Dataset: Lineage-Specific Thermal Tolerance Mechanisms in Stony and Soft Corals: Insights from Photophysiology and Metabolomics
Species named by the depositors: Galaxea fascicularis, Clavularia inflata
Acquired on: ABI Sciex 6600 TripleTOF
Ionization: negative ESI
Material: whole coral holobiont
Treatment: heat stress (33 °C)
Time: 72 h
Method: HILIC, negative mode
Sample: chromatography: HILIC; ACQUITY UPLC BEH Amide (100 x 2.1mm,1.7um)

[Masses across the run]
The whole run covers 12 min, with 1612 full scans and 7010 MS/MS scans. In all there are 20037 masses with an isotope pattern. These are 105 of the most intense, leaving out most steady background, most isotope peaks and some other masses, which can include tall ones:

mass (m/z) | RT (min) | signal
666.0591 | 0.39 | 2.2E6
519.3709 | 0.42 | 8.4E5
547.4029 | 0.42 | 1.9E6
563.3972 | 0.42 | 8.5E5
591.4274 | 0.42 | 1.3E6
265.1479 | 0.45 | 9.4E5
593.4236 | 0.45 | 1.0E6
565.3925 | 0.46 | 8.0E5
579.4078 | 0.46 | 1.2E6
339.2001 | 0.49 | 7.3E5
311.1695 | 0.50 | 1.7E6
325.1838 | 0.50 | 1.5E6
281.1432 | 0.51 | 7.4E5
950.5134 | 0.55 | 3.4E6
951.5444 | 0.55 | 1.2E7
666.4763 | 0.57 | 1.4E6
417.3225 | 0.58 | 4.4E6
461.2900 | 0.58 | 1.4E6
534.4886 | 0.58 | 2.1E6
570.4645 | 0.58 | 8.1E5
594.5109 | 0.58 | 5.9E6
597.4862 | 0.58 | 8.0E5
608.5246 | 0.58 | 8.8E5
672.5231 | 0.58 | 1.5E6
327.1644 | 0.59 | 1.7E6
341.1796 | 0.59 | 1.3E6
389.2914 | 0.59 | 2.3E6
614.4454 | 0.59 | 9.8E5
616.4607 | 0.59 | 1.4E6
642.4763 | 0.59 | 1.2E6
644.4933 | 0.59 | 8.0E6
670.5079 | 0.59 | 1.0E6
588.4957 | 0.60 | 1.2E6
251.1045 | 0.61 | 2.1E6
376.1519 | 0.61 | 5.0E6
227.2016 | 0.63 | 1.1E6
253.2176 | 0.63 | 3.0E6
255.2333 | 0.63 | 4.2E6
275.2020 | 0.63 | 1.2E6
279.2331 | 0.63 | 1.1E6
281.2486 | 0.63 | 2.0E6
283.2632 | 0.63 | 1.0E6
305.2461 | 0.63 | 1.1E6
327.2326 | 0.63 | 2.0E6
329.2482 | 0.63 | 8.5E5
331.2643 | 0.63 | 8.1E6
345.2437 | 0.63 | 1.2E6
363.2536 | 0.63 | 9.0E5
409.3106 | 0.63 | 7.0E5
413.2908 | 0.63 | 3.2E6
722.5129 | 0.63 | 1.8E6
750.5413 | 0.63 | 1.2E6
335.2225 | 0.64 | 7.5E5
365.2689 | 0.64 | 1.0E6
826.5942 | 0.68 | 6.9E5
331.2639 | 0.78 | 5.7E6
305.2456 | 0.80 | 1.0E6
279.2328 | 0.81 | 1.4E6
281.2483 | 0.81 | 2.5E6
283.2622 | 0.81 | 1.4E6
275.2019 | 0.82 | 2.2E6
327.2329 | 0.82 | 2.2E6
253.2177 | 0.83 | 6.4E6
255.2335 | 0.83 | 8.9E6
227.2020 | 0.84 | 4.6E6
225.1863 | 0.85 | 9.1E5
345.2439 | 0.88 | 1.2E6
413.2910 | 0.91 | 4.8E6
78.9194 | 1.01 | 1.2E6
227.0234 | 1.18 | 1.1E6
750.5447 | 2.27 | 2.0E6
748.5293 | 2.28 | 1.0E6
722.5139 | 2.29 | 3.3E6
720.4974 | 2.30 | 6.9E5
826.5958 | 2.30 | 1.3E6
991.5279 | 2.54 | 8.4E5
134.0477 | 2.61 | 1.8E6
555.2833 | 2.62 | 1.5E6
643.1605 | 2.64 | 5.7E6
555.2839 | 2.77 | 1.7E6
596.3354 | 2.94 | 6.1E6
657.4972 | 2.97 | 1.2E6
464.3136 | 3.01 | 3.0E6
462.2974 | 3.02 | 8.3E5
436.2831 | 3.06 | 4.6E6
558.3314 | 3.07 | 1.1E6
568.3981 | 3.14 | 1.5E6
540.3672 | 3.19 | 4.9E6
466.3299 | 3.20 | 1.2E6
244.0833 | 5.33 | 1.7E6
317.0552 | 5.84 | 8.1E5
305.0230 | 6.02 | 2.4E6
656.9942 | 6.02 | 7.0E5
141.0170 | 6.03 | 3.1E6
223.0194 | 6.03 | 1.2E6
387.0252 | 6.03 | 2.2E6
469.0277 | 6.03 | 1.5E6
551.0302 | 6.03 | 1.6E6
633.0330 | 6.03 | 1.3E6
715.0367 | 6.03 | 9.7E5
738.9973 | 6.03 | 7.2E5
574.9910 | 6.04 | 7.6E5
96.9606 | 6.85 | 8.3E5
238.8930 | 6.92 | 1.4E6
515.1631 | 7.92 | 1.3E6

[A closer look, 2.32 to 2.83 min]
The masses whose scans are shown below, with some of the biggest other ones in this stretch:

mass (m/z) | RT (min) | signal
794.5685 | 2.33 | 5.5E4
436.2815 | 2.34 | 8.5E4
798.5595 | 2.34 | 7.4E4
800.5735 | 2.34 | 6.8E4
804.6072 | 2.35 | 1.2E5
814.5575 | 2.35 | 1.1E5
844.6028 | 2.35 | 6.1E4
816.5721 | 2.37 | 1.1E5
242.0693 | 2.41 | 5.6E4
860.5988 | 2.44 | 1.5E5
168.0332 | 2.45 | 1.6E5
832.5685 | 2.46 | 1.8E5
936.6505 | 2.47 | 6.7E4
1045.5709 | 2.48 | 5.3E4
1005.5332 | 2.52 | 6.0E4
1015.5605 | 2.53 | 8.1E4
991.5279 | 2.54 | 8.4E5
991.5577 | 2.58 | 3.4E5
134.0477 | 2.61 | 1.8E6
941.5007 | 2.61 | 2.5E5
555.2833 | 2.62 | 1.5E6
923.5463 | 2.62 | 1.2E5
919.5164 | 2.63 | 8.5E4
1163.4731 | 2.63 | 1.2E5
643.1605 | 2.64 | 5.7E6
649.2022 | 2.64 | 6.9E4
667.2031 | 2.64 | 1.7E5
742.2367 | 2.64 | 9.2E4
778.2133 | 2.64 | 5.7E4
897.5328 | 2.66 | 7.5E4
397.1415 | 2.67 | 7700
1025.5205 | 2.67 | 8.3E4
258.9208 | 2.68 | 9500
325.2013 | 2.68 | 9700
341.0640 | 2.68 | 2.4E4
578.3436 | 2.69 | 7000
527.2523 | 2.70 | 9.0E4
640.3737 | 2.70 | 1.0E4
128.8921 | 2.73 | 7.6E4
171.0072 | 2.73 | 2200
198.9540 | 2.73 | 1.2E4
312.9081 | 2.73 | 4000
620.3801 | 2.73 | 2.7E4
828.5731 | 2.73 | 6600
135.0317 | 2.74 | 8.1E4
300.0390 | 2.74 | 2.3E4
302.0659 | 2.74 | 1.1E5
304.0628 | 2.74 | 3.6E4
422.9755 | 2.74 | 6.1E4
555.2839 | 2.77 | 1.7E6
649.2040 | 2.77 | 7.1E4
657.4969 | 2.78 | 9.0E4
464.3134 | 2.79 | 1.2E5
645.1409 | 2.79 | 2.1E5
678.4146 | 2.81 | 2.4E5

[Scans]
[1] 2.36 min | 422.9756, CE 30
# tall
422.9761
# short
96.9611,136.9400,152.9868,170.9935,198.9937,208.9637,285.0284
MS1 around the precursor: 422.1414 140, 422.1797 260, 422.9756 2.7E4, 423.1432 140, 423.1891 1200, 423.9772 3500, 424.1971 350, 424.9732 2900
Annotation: Likely inorganic or metal-containing ion. This scan alone may not settle the call. (p = 0.78)

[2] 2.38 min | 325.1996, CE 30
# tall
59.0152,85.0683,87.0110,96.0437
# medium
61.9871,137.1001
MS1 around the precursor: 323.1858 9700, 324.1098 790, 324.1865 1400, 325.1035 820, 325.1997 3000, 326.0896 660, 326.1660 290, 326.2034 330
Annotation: Best ion formula, uncertain: C18H29O5-. This scan alone may not settle the call.

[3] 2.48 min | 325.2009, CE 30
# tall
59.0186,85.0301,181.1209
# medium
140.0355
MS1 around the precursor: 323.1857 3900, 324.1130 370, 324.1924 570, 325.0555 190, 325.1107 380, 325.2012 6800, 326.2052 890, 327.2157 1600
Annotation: Best ion formula, uncertain: C18H29O5-. Some main peaks are unassigned, so the spectrum may be mixed.

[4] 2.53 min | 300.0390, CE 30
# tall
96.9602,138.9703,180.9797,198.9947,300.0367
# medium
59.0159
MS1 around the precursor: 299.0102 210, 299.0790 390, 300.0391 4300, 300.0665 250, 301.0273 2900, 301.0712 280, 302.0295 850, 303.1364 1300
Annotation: Tentatively N-Acetylglucosamine 6-sulfate, CC(=O)NC1C(O)OC(COS(=O)(=O)O)C(O)C1O (C8H15NO9S, [M-H]-). (p = 0.60). Likely class: Organooxygen compounds.
Possible structures for C8H15NO9S [M-H]- (probability):
N-Acetylglucosamine 6-sulfate, CC(=O)NC1C(O)OC(COS(=O)(=O)O)C(O)C1O 60%
N-Acetylgalactosamine 6-sulfate, CC(=O)NC(C=O)C(O)C(O)C(O)COS(=O)(=O)O 3%
not listed 37%
Assigned peaks:
300.0367 C8H14NO9S- (precursor)
198.9947 C7H5NO4S-•
138.9703 C2H3O5S- (loss of C6H11NO4)
96.9602 HO4S-

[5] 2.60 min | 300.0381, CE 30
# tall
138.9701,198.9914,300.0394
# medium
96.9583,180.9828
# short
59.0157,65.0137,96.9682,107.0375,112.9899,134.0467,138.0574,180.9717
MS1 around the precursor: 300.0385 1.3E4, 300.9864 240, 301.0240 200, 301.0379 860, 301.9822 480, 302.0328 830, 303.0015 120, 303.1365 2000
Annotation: Tentatively N-Acetylglucosamine 6-sulfate, CC(=O)NC1C(O)OC(COS(=O)(=O)O)C(O)C1O (C8H15NO9S, [M-H]-). (p = 0.58). Likely class: Organooxygen compounds.
Possible structures for C8H15NO9S [M-H]- (probability):
N-Acetylglucosamine 6-sulfate, CC(=O)NC1C(O)OC(COS(=O)(=O)O)C(O)C1O 58%
N-Acetylgalactosamine 6-sulfate, CC(=O)NC(C=O)C(O)C(O)C(O)COS(=O)(=O)O 3%
not listed 39%
Assigned peaks:
300.0394 C8H14NO9S- (precursor)
198.9914 C4H7O7S- (loss of C4H7NO2)
138.9701 C2H3O5S- (loss of C6H11NO4)
134.0467 C4H8NO4- (loss of C4H6O5S)

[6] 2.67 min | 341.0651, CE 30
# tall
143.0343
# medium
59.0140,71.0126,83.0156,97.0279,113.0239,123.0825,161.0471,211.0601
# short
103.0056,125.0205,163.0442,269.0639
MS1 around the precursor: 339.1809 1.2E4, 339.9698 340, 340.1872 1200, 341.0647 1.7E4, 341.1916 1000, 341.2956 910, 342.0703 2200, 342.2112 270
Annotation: By mass alone: 123.0825 C8H11O-, 113.0239 C5H5O3-, 59.0140 C2H3O2-.

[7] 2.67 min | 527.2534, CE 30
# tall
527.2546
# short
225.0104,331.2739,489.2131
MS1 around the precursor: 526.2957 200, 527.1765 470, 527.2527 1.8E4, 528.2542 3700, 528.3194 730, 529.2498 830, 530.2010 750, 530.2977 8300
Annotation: Best ion formula, uncertain: C23H43O11S-. This scan alone may not settle the call.

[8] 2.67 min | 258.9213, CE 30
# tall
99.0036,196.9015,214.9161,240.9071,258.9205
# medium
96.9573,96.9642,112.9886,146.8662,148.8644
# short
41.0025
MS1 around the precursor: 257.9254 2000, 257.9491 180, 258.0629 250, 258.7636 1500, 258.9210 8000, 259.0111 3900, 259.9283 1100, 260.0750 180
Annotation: Likely inorganic or metal-containing ion. (p = 0.80)

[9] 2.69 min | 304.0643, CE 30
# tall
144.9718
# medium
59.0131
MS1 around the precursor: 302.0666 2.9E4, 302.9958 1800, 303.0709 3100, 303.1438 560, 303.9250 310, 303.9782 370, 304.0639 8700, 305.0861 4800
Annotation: Likely inorganic or metal-containing ion. This scan alone may not settle the call. (p = 0.71)

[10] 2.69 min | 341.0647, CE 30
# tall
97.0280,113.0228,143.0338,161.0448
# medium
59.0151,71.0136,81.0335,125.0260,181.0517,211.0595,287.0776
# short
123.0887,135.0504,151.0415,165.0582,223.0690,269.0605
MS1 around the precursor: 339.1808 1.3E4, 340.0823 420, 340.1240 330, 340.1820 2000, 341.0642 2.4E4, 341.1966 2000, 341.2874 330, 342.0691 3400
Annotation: Ranked ion formulas (unconfirmed): C13H14ClN4O5-, score 0.37. By mass alone: 71.0136 C3H3O2-.

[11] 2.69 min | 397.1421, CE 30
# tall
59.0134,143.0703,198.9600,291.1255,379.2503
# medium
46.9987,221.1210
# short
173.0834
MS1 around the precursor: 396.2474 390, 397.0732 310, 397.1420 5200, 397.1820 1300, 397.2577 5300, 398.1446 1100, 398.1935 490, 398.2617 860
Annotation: Best ion formula, uncertain: C18H25N2O6S-. This ion alone may not settle the call. The spectrum may be mixed.

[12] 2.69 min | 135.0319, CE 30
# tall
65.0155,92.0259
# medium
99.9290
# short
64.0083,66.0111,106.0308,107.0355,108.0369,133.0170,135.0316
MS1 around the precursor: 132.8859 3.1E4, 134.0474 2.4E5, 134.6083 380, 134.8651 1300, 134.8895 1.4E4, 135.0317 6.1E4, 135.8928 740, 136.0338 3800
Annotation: Composition C5H3N4O-; not identified further. (p = 1.00). Likely class: Imidazopyrimidines.
Assigned peaks:
135.0316 C5H3N4O- (precursor)
92.0259 C4H2N3- (loss of HNCO)
65.0155 C3HN2- (loss of C2H2N2O)

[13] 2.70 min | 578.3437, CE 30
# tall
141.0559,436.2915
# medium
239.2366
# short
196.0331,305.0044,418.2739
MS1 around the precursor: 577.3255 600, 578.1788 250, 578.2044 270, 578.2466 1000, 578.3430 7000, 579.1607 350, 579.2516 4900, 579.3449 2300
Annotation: Ranked ion formulas (unconfirmed): C28H53NO9P-, score 0.77. If right, neutral C28H54NO9P, [M-H]-. Under C28H53NO9P-: fragment formulas: 418.2739 C21H41NO5P-, 239.2366 C16H31O-, 141.0559 C7H9O3-.

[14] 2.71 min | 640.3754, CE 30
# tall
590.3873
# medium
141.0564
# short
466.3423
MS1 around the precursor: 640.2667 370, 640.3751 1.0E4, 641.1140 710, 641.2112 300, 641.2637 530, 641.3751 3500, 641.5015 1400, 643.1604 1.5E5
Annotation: Ranked ion formulas (unconfirmed): C37H55NO6P-, score 0.26. By mass alone: 141.0564 C7H9O3-.

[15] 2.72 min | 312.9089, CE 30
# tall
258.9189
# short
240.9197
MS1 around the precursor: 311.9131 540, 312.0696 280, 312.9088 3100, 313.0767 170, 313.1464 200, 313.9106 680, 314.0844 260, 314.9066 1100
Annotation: Likely inorganic or metal-containing ion. This scan alone may not settle the call. (p = 0.78)

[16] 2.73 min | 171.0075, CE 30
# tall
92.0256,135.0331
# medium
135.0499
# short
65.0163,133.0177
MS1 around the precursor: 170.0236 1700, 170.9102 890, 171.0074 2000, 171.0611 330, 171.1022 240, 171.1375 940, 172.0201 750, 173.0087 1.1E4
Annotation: Ion C5H4ClN4O-, likely [M+Cl]- of C5H4N4O; structure open. (p = 0.92). Likely class: Imidazopyrimidines. This ion alone may not settle the call.
Assigned peaks:
92.0256 C4H2N3- (loss of CH2ClNO)

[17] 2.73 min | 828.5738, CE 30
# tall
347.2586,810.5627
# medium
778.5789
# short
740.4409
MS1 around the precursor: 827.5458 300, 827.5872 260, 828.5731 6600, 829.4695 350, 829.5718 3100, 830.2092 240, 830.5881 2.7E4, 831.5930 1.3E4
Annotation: Best ion formula, uncertain: C45H83NO10P-. (p = 0.72).
Assigned peaks:
810.5627 C45H81NO9P- (loss of H2O)
347.2586 C22H35O3-

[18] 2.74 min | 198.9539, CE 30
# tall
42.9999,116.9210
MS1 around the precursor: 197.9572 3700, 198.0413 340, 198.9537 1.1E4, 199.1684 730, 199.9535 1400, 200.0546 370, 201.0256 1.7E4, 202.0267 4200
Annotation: Likely inorganic or metal-containing ion. This scan alone may not settle the call. (p = 0.78)

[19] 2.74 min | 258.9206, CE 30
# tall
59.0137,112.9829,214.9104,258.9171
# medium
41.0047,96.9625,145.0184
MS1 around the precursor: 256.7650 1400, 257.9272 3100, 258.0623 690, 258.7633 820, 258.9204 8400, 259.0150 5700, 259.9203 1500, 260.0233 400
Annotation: Likely inorganic or metal-containing ion. This scan alone may not settle the call. (p = 0.78)

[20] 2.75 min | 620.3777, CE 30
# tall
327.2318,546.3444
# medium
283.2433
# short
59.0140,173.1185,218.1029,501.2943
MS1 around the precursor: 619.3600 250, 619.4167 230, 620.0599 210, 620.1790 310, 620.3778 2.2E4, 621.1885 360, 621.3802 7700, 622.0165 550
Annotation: Ranked ion formulas (unconfirmed): C34H54NO9-, score 0.55. If right, neutral C34H55NO9, [M-H]-. Under C34H54NO9-: assigned product ions: 546.3444 C31H48NO7-, 327.2318 C22H31O2-, 283.2433 C21H31-, 218.1029 C9H16NO5-, 59.0140 C2H3O2-.

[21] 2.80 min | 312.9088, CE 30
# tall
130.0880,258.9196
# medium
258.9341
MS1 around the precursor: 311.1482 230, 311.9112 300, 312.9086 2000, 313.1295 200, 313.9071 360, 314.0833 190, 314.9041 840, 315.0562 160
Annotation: Likely inorganic or metal-containing ion. This scan alone may not settle the call. (p = 0.78)

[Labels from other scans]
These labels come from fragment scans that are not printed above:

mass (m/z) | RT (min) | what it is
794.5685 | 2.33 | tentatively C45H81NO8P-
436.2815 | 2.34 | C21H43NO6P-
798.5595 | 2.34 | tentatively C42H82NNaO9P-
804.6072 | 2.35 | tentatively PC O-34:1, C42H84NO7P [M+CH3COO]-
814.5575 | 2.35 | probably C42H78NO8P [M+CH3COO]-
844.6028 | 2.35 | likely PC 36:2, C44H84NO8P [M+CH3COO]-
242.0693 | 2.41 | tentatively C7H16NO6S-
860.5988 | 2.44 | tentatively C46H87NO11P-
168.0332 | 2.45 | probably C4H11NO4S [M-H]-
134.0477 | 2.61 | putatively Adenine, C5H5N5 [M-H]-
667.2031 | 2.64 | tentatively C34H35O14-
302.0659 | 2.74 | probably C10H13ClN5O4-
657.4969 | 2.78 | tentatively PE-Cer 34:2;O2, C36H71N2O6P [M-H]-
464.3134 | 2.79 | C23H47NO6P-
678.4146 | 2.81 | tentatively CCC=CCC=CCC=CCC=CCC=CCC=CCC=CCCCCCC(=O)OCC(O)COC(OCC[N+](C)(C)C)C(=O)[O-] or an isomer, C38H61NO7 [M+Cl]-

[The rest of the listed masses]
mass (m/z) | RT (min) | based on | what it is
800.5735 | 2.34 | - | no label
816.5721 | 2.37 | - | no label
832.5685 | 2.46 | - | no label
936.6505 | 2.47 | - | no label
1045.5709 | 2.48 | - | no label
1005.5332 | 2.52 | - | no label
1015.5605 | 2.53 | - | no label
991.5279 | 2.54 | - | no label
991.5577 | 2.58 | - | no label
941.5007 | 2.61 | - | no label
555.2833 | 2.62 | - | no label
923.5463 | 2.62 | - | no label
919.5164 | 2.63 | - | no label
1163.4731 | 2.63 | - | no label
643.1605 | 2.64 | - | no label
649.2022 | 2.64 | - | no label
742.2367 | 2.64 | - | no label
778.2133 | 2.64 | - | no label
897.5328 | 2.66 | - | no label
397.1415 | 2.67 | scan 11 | tentatively C18H25N2O6S- (the spectrum may be mixed)
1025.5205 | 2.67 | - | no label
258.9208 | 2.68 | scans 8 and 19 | probably an inorganic or metal-containing ion
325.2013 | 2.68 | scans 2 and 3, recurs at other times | tentatively C18H29O5- (perhaps background, or a peak's tail)
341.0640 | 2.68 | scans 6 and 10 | no label
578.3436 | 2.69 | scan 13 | no label
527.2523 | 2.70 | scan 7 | tentatively C23H43O11S-
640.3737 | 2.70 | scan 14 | no label
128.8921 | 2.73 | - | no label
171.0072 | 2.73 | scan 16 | probably C5H4N4O [M+Cl]-
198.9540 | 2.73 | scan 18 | probably an inorganic or metal-containing ion
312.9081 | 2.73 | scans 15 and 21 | probably an inorganic or metal-containing ion
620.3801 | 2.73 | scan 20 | no label
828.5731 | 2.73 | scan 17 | tentatively C45H83NO10P-
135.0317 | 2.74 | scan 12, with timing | probably [M-H]- of the molecule that gives 171.0072 (C5H4N4O)
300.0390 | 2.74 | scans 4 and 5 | tentatively N-Acetylglucosamine 6-sulfate, C8H15NO9S [M-H]-
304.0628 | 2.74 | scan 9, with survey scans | probably an isotope peak of 302.0659
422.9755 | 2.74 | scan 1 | probably an inorganic or metal-containing ion
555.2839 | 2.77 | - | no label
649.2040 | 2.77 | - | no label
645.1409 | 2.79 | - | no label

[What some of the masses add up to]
- At 2.73 min, 2 masses probably come from one molecule, C5H4N4O: 171.0072 [M+Cl]- and 135.0317 [M-H]-.